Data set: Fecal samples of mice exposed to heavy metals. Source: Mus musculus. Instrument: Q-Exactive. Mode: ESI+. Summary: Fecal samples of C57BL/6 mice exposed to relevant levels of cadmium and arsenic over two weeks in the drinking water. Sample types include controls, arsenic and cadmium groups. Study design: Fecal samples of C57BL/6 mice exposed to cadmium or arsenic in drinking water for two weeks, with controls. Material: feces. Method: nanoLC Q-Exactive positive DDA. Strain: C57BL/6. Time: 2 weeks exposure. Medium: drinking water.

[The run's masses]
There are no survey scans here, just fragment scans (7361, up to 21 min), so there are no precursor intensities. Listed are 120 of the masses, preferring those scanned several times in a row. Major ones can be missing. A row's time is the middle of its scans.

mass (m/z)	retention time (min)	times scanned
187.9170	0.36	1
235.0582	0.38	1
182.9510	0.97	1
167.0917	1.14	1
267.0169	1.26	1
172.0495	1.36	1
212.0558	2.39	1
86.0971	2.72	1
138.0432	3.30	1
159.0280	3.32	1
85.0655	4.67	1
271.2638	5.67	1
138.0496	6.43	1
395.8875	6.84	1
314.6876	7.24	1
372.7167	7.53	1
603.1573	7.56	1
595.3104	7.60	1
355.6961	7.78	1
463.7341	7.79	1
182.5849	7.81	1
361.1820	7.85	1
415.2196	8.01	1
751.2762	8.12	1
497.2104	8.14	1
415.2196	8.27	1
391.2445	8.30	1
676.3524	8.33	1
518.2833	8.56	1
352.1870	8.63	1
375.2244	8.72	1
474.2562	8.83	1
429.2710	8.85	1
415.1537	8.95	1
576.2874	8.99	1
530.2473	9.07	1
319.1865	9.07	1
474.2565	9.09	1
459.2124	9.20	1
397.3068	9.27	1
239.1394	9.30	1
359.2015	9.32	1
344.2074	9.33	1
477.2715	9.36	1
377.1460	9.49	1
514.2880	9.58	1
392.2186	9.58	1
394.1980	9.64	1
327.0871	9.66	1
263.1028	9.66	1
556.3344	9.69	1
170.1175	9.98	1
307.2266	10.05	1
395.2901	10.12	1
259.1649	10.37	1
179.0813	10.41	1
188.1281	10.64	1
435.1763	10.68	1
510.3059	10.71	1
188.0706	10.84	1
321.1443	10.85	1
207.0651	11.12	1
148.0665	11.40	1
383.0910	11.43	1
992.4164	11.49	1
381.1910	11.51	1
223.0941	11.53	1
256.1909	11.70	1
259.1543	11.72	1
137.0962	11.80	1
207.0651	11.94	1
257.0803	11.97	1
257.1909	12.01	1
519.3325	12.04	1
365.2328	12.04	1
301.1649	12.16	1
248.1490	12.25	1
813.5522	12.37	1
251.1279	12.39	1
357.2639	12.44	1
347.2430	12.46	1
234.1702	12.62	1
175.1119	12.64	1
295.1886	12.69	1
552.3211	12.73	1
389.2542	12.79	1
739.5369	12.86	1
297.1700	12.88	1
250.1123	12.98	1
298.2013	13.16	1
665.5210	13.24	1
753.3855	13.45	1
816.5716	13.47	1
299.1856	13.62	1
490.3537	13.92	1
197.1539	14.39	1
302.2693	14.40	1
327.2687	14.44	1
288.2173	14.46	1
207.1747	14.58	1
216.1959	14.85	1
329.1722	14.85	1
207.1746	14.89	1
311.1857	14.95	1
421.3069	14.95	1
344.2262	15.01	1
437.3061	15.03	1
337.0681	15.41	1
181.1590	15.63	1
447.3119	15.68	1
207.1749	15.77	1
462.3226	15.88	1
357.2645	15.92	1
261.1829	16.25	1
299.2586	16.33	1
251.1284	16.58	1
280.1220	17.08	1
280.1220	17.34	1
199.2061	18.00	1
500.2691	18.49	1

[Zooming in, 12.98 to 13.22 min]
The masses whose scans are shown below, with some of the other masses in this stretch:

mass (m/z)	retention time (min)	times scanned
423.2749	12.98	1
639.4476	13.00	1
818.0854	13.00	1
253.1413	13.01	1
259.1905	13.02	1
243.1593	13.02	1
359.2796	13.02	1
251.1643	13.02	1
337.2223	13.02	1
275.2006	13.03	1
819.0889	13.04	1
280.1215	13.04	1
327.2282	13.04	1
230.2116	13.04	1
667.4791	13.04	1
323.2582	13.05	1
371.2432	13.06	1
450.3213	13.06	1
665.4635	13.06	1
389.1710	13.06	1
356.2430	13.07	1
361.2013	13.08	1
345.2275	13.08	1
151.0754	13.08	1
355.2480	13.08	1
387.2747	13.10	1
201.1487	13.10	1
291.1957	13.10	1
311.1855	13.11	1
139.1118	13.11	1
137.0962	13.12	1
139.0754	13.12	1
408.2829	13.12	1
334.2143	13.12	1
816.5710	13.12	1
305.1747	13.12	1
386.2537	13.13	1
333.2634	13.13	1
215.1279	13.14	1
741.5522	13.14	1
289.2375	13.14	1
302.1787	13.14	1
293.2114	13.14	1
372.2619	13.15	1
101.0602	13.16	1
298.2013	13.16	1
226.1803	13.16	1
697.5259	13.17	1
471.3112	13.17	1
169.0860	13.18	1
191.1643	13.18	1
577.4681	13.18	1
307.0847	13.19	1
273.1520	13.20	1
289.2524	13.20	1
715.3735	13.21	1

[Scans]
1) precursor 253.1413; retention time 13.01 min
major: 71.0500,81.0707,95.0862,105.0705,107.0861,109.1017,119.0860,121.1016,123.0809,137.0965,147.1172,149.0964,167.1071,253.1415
Ion formula probably C12H22NaO4+. A better scan would help confirm this. Confidence 0.87.
Assigned peaks: 71.0500: C4H7O+; 81.0707: C6H9+; 95.0862: C7H11+; 105.0705: C8H9+; 107.0861: C8H11+; 109.1017: C8H13+; 119.0860: C9H11+; 121.1016: C9H13+; 123.0809: C8H11O+; 137.0965: C9H13O+; 147.1172: C11H15+; 149.0964: C10H13O+; 167.1071: C10H15O2+; 253.1415: precursor

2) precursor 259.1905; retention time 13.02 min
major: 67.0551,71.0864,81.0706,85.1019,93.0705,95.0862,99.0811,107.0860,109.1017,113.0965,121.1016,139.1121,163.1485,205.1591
A weak lead: FA 14:1;O2, C14H26O4, [M+H]+. Confidence 0.51.
Assigned peaks: 67.0551: C5H7+; 71.0864: C5H11+; 81.0706: C6H9+; 85.1019: C6H13+; 93.0705: C7H9+; 95.0862: C7H11+; 99.0811: C6H11O+; 107.0860: C8H11+; 109.1017: C8H13+; 113.0965: C7H13O+; 121.1016: C9H13+; 139.1121: C9H15O+; 163.1485: C12H19+; 205.1591: C14H21O+ (loss of 3 H2O)

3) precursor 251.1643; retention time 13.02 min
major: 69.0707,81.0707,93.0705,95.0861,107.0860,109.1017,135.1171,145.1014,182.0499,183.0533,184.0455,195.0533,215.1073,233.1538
C15H23O3+; most likely C15H22O3 as [M+H]+. No structure assigned. Confidence 0.86.
Assigned peaks: 69.0707: C5H9+; 81.0707: C6H9+; 93.0705: C7H9+; 95.0861: C7H11+; 107.0860: C8H11+; 109.1017: C8H13+; 135.1171: C10H15+; 145.1014: C11H13+; 233.1538: C15H21O2+ (loss of H2O)

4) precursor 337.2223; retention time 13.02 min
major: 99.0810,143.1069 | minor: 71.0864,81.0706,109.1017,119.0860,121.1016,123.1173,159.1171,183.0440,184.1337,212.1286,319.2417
Ion formula probably C16H33O7+. Confidence 0.57.
Assigned peaks: 81.0706: C6H9+; 99.0810: C6H11O+; 143.1069: C8H15O2+
Chance of each structure for C16H32O7 [M+H]+: CCCCCC(=O)OCCOCCOCCOCCOCCO 0.19; none of these 0.81

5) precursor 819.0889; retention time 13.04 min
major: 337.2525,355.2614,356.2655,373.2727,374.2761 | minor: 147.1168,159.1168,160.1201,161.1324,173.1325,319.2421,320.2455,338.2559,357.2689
Low-mass fragments fit 173.1325 C13H17+, 161.1324 C12H17+, 159.1168 C12H15+.

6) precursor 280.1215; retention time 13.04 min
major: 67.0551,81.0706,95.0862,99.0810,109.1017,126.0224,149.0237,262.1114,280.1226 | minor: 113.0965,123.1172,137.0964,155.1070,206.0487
Mass differences fit H2O to 262.1114. Candidate ion formulas, none certain: C11H22NO5S+ 0.77; C14H19ClN3O+ 0.23. If right, neutral C11H21NO5S, [M+H]+. If C11H22NO5S+: assigned product ions: 262.1114 C11H20NO4S+, 206.0487 C7H12NO4S+, 155.1070 C9H15O2+, 149.0237 C8H5O3+, 137.0964 C9H13O+, 126.0224 C2H8NO3S+, 123.1172 C9H15+, 113.0965 C7H13O+, 109.1017 C8H13+, 99.0810 C6H11O+, 95.0862 C7H11+, 81.0706 C6H9+, 67.0551 C5H7+.

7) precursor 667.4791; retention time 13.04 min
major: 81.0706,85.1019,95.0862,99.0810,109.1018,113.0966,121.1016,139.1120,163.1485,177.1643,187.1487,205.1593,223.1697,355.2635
Candidate ion formulas, none certain: C38H67O9+ 0.80. If right, neutral C38H66O9, [M+H]+. If C38H67O9+: assigned product ions: 355.2635 C24H35O2+, 223.1697 C14H23O2+, 205.1593 C14H21O+, 187.1487 C14H19+, 177.1643 C13H21+, 163.1485 C12H19+, 139.1120 C9H15O+, 121.1016 C9H13+, 113.0966 C7H13O+, 109.1018 C8H13+, 99.0810 C6H11O+, 95.0862 C7H11+, 85.1019 C6H13+, 81.0706 C6H9+.

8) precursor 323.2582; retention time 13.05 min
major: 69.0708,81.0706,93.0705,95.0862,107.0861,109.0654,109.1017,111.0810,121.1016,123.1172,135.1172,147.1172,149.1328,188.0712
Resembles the [M+H-H2O]+ spectrum of FA 18:1;O2 (m/z 297.2424); the precursor differs by +C2H2. Ion formula C20H35O3+. Treat the relationship as a lead only.
Assigned peaks: 69.0708: C5H9+; 81.0706: C6H9+; 93.0705: C7H9+; 95.0862: C7H11+; 107.0861: C8H11+; 109.0654: C7H9O+; 109.1017: C8H13+; 111.0810: C7H11O+; 121.1016: C9H13+; 123.1172: C9H15+; 135.1172: C10H15+; 147.1172: C11H15+; 149.1328: C11H17+

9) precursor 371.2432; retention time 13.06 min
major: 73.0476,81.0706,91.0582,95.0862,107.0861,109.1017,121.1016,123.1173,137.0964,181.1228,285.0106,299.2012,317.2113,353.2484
Ion formula probably C20H35O6+. Confidence 0.59.
Assigned peaks: 81.0706: C6H9+; 95.0862: C7H11+; 107.0861: C8H11+; 109.1017: C8H13+; 121.1016: C9H13+; 123.1173: C9H15+; 137.0964: C9H13O+; 181.1228: C11H17O2+; 299.2012: C20H27O2+; 317.2113: C20H29O3+ (loss of 3 H2O)

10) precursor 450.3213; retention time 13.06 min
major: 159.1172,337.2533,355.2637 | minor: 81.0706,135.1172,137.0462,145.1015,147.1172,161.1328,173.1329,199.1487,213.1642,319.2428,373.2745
C26H44NO5+; most likely C26H40O5 as [M+NH4]+. No structure assigned. Confidence 0.84. Class: Steroids and steroid derivatives.
Assigned peaks: 81.0706: C6H9+; 135.1172: C10H15+; 145.1015: C11H13+; 147.1172: C11H15+; 159.1172: C12H15+; 161.1328: C12H17+; 173.1329: C13H17+; 199.1487: C15H19+; 213.1642: C16H21+; 319.2428: C24H31+; 337.2533: C24H33O+; 355.2637: C24H35O2+; 373.2745: C24H37O3+ (loss of C2H7NO2)
Chance of each structure for C26H40O5 [M+NH4]+: CC(=O)OC1CCC2(C)C(CC(=O)C3C2CCC2(C)C(C(C)CCC(=O)O)CCC32)C1 0.10; CC(=O)OC1CCC2(C)C(C1)C(=O)CC1C2CCC2(C)C(C(C)CCC(=O)O)CCC12 (in silico) 0.04; none of these 0.86

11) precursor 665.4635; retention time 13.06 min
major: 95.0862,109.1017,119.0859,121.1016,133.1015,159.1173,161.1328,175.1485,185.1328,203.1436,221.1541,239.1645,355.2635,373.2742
Ion formula probably C38H65O9+. Confidence 0.50.
Assigned peaks: 95.0862: C7H11+; 109.1017: C8H13+; 119.0859: C9H11+; 121.1016: C9H13+; 133.1015: C10H13+; 159.1173: C12H15+; 161.1328: C12H17+; 175.1485: C13H19+; 185.1328: C14H17+; 203.1436: C14H19O+; 221.1541: C14H21O2+; 239.1645: C14H23O3+; 355.2635: C24H35O2+; 373.2742: C24H37O3+

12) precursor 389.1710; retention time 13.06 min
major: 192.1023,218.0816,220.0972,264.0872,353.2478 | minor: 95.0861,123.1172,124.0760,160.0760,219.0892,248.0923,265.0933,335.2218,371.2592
C20H25N2O6+; most likely C20H24N2O6 as [M+H]+. No structure assigned. Confidence 0.75.
Assigned peaks: 95.0861: C7H11+; 123.1172: C9H15+; 124.0760: C7H10NO+; 160.0760: C10H10NO+; 192.1023: C11H14NO2+; 218.0816: C12H12NO3+; 220.0972: C12H14NO3+; 248.0923: C13H14NO4+; 264.0872: C13H14NO5+

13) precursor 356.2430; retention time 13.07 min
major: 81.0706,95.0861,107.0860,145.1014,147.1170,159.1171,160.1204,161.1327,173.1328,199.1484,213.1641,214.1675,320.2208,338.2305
Composition C19H34NO5+; not identified further. Confidence 0.93.
Assigned peaks: 81.0706: C6H9+; 95.0861: C7H11+; 107.0860: C8H11+; 145.1014: C11H13+; 147.1170: C11H15+; 159.1171: C12H15+; 161.1327: C12H17+; 173.1328: C13H17+; 213.1641: C16H21+

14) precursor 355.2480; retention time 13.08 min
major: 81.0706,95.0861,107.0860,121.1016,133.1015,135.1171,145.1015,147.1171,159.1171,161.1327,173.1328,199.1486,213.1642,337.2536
C20H35O5+; most likely C20H34O5 as [M+H]+. No structure assigned. A better scan would help confirm this. Confidence 0.71.
Assigned peaks: 81.0706: C6H9+; 95.0861: C7H11+; 107.0860: C8H11+; 121.1016: C9H13+; 133.1015: C10H13+; 135.1171: C10H15+; 145.1015: C11H13+; 147.1171: C11H15+; 159.1171: C12H15+; 161.1327: C12H17+; 173.1328: C13H17+

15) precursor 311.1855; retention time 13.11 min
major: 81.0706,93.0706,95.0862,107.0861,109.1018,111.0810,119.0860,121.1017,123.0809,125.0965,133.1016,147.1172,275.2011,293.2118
Ion formula probably C17H27O5+. Confidence 0.78.
Assigned peaks: 81.0706: C6H9+; 93.0706: C7H9+; 95.0862: C7H11+; 107.0861: C8H11+; 109.1018: C8H13+; 111.0810: C7H11O+; 119.0860: C9H11+; 121.1017: C9H13+; 123.0809: C8H11O+; 125.0965: C8H13O+; 133.1016: C10H13+; 147.1172: C11H15+

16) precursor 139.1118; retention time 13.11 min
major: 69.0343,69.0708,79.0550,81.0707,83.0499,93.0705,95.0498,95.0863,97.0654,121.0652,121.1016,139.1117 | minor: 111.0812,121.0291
Composition C9H15O+; not identified further. Confidence 1.00.
Assigned peaks: 69.0343: C4H5O+ (loss of C5H10); 69.0708: C5H9+ (loss of C4H6O); 79.0550: C6H7+ (loss of C3H8O); 81.0707: C6H9+ (loss of C3H6O); 83.0499: C5H7O+ (loss of C4H8); 93.0705: C7H9+ (loss of C2H6O); 95.0498: C6H7O+ (loss of C3H8); 95.0863: C7H11+ (loss of C2H4O); 97.0654: C6H9O+ (loss of C3H6); 111.0812: C7H11O+ (loss of C2H4); 121.1016: C9H13+ (loss of H2O); 139.1117: precursor

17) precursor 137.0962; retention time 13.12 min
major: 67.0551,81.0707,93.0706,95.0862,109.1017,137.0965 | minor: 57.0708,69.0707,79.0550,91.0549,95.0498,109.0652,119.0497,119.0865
Composition C9H13O+; not identified further. Confidence 1.00.
Assigned peaks: 57.0708: C4H9+ (loss of C5H4O); 67.0551: C5H7+ (loss of C4H6O); 69.0707: C5H9+ (loss of C4H4O); 79.0550: C6H7+ (loss of C3H6O); 81.0707: C6H9+ (loss of C3H4O); 91.0549: C7H7+ (loss of C2H6O); 93.0706: C7H9+ (loss of C2H4O); 95.0498: C6H7O+ (loss of C3H6); 95.0862: C7H11+ (loss of C2H2O); 109.0652: C7H9O+ (loss of C2H4); 109.1017: C8H13+ (loss of CO); 137.0965: precursor

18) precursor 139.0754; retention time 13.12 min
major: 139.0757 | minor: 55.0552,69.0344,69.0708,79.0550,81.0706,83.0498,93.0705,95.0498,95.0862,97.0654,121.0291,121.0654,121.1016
Composition C8H11O2+; not identified further. Confidence 1.00.
Assigned peaks: 55.0552: C4H7+ (loss of C4H4O2); 69.0344: C4H5O+ (loss of C4H6O); 69.0708: C5H9+ (loss of C3H2O2); 79.0550: C6H7+ (loss of C2H4O2); 81.0706: C6H9+ (loss of C2H2O2); 83.0498: C5H7O+ (loss of C3H4O); 93.0705: C7H9+ (loss of CH2O2); 95.0498: C6H7O+ (loss of C2H4O); 95.0862: C7H11+ (loss of CO2); 97.0654: C6H9O+ (loss of C2H2O); 121.0654: C8H9O+ (loss of H2O); 139.0757: precursor

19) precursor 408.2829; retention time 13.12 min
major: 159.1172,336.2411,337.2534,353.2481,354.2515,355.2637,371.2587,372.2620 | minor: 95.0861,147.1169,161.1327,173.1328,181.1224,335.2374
Mass differences fit 2 H2O to 372.2620, 3 H2O to 354.2515. Low-mass fragments fit 173.1328 C13H17+, 161.1327 C12H17+, 159.1172 C12H15+, 147.1169 C11H15+, 95.0861 C7H11+.

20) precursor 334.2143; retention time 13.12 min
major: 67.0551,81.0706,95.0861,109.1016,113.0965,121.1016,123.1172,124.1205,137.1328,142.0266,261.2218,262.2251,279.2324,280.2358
Low-mass fragments fit 137.1328 C10H17+, 123.1172 C9H15+, 121.1016 C9H13+, 109.1016 C8H13+, 95.0861 C7H11+, 81.0706 C6H9+, 67.0551 C5H7+.

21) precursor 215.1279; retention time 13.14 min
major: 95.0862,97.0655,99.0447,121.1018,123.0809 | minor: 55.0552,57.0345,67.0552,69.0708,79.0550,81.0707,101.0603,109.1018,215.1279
C11H19O4+; most likely C11H18O4 as [M+H]+. No structure assigned. Confidence 0.93.
Assigned peaks: 55.0552: C4H7+; 57.0345: C3H5O+; 67.0552: C5H7+; 69.0708: C5H9+; 79.0550: C6H7+; 81.0707: C6H9+; 95.0862: C7H11+; 97.0655: C6H9O+; 99.0447: C5H7O2+; 101.0603: C5H9O2+; 109.1018: C8H13+; 121.1018: C9H13+ (loss of C2H6O4); 123.0809: C8H11O+ (loss of C3H8O3); 215.1279: precursor

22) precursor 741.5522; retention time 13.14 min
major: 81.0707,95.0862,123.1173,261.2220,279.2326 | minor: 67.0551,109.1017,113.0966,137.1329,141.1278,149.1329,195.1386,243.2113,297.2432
Ion formula probably C42H77O10+. Confidence 0.56.
Assigned peaks: 67.0551: C5H7+; 81.0707: C6H9+; 95.0862: C7H11+; 109.1017: C8H13+; 113.0966: C7H13O+; 123.1173: C9H15+; 137.1329: C10H17+; 141.1278: C9H17O+; 149.1329: C11H17+; 195.1386: C12H19O2+; 243.2113: C18H27+; 261.2220: C18H29O+; 279.2326: C18H31O2+; 297.2432: C18H33O3+

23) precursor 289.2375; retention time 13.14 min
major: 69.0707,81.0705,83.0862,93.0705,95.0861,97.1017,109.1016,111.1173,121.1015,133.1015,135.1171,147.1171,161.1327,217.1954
C16H33O4+; most likely C16H32O4 as [M+H]+. No structure assigned. Confidence 1.00. Class: Fatty Acyls.
Assigned peaks: 69.0707: C5H9+; 81.0705: C6H9+; 83.0862: C6H11+; 93.0705: C7H9+; 95.0861: C7H11+; 97.1017: C7H13+; 109.1016: C8H13+; 111.1173: C8H15+; 121.1015: C9H13+; 133.1015: C10H13+; 135.1171: C10H15+; 147.1171: C11H15+; 217.1954: C16H25+
Chance of each structure for C16H32O4 [M+H]+: 10,16-dihydroxyhexadecanoic acid, O=C(O)CCCCCCCCC(O)CCCCCCO 0.13; 9,16-dihydroxy-palmitic acid, O=C(O)CCCCCCCC(O)CCCCCCCO 0.05; 11,16-dihydroxyhexadecanoic acid, O=C(O)CCCCCCCCCC(O)CCCCCO 0.03; none of these 0.79

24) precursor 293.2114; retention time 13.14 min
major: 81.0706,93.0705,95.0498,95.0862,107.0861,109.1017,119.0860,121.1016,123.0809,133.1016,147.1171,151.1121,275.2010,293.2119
Composition C18H29O3+; not identified further. Confidence 1.00.
Assigned peaks: 81.0706: C6H9+; 93.0705: C7H9+; 95.0498: C6H7O+; 95.0862: C7H11+; 107.0861: C8H11+; 109.1017: C8H13+; 119.0860: C9H11+; 121.1016: C9H13+; 123.0809: C8H11O+; 133.1016: C10H13+; 147.1171: C11H15+; 151.1121: C10H15O+; 275.2010: C18H27O2+ (loss of H2O); 293.2119: precursor

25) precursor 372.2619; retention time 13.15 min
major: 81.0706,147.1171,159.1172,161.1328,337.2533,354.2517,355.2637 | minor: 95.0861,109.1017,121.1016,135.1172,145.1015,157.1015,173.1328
Ion formula probably C24H35O3+. What was isolated is the M+1 isotope of that ion. Confidence 0.88.

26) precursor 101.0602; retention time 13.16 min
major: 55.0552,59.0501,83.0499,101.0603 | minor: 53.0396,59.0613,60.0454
Composition C5H9O2+; not identified further. Confidence 1.00. Class: Lactones.
Assigned peaks: 55.0552: C4H7+ (loss of CH2O2); 59.0501: C3H7O+ (loss of C2H2O); 83.0499: C5H7O+ (loss of H2O); 101.0603: precursor

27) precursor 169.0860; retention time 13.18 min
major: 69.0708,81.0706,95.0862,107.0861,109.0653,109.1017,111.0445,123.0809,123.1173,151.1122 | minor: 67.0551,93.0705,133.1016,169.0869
Composition C9H13O3+; not identified further. Confidence 0.99.
Assigned peaks: 67.0551: C5H7+; 69.0708: C5H9+; 81.0706: C6H9+ (loss of C3H4O3); 93.0705: C7H9+ (loss of C2H4O3); 95.0862: C7H11+ (loss of C2H2O3); 107.0861: C8H11+ (loss of CH2O3); 109.0653: C7H9O+ (loss of C2H4O2); 111.0445: C6H7O2+ (loss of C3H6O); 123.0809: C8H11O+ (loss of CH2O2); 169.0869: precursor

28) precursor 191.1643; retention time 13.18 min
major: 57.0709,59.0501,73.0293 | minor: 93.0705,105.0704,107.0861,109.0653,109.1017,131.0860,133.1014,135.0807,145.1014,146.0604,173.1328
C10H23O3+; most likely C10H22O3 as [M+H]+. No structure assigned. Confidence 0.89.
Assigned peaks: 57.0709: C4H9+; 59.0501: C3H7O+; 73.0293: C3H5O2+; 107.0861: C8H11+; 109.1017: C8H13+
Chance of each structure for C10H22O3 [M+H]+: 1-(1-butoxypropan-2-yloxy)propan-2-ol, CCCCOCC(C)OCC(C)O 0.08; 3-(3-butoxypropoxy)propan-1-ol, CCCCOCCCOCCCO (in silico) 0.04; none of these 0.88

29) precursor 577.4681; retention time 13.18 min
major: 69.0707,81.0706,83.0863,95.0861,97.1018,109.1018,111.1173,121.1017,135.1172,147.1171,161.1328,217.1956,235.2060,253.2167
Appears at about the same time as scan 23, and together they fit one molecule, C16H32O4, as [M+H]+ there and [2M+H]+ here. So this ion is probably C32H65O8+.
Assigned peaks: 69.0707: C5H9+; 81.0706: C6H9+; 83.0863: C6H11+; 95.0861: C7H11+; 97.1018: C7H13+; 109.1018: C8H13+; 111.1173: C8H15+; 121.1017: C9H13+; 135.1172: C10H15+; 147.1171: C11H15+; 161.1328: C12H17+; 217.1956: C16H25+; 235.2060: C16H27O+; 253.2167: C16H29O2+
Chance of each structure for C16H32O4 [2M+H]+: 10,16-dihydroxyhexadecanoic acid, O=C(O)CCCCCCCCC(O)CCCCCCO 0.19; 9,16-dihydroxy-palmitic acid, O=C(O)CCCCCCCC(O)CCCCCCCO 0.08; 11,16-dihydroxyhexadecanoic acid, O=C(O)CCCCCCCCCC(O)CCCCCO 0.05; 6,16-dihydroxyhexadecanoic acid, O=C(O)CCCCC(O)CCCCCCCCCCO 0.04; 7,16-dihydroxyhexadecanoic acid, O=C(O)CCCCCC(O)CCCCCCCCCO 0.03; none of these 0.61

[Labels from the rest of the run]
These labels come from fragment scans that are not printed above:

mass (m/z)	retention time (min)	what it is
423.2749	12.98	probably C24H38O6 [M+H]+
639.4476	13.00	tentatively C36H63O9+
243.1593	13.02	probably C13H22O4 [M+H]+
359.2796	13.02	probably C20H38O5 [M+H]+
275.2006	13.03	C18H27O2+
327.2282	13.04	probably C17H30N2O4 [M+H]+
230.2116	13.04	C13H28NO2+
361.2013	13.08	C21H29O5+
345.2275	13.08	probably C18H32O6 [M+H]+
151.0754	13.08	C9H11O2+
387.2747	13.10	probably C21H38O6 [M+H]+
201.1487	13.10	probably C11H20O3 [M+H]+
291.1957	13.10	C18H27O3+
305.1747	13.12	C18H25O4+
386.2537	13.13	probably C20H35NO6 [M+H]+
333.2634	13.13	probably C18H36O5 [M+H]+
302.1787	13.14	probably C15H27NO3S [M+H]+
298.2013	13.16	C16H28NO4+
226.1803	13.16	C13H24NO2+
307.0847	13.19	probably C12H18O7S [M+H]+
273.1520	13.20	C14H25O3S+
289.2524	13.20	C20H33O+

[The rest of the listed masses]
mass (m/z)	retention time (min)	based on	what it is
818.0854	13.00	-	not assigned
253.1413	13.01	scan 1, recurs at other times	tentatively C12H22NaO4+ (perhaps background, or a peak's tail)
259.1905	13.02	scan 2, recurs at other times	tentatively FA 14:1;O2, C14H26O4 [M+H]+ (perhaps background, or a peak's tail)
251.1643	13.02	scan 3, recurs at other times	probably C15H22O3 [M+H]+ (perhaps background, or a peak's tail)
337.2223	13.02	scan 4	tentatively C16H33O7+
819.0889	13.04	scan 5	not assigned
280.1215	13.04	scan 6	not assigned
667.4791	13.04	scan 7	not assigned
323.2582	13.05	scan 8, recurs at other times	C20H35O3+ (perhaps background, or a peak's tail)
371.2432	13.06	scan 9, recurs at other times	tentatively C20H35O6+ (perhaps background, or a peak's tail)
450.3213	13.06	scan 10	probably C26H40O5 [M+NH4]+
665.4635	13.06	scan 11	tentatively C38H65O9+
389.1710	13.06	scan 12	probably C20H24N2O6 [M+H]+
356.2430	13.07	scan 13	C19H34NO5+
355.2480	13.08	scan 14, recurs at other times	probably C20H34O5 [M+H]+ (perhaps background, or a peak's tail)
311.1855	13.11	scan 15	tentatively C17H27O5+
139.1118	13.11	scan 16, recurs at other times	C9H15O+ (perhaps background, or a peak's tail)
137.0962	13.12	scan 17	C9H13O+
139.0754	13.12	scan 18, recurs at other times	C8H11O2+ (perhaps background, or a peak's tail)
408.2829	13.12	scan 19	not assigned
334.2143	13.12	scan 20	not assigned
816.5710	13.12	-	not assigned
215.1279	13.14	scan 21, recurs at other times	probably C11H18O4 [M+H]+ (perhaps background, or a peak's tail)
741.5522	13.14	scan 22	tentatively C42H77O10+
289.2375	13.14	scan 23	probably C16H32O4 [M+H]+
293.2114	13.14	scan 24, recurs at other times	C18H29O3+ (perhaps background, or a peak's tail)
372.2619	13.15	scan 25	perhaps an isotope peak of C24H35O3+
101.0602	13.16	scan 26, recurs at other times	C5H9O2+ (perhaps background, or a peak's tail)
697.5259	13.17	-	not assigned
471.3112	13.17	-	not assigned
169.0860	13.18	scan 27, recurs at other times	C9H13O3+ (perhaps background, or a peak's tail)
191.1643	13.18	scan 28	probably C10H22O3 [M+H]+
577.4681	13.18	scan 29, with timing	probably [2M+H]+ of the molecule that gives 289.2375 (C16H32O4)
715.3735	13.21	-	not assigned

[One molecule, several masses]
- At 13.14 min, 2 masses probably come from one molecule, C16H32O4: 289.2375 [M+H]+ and 577.4681 [2M+H]+.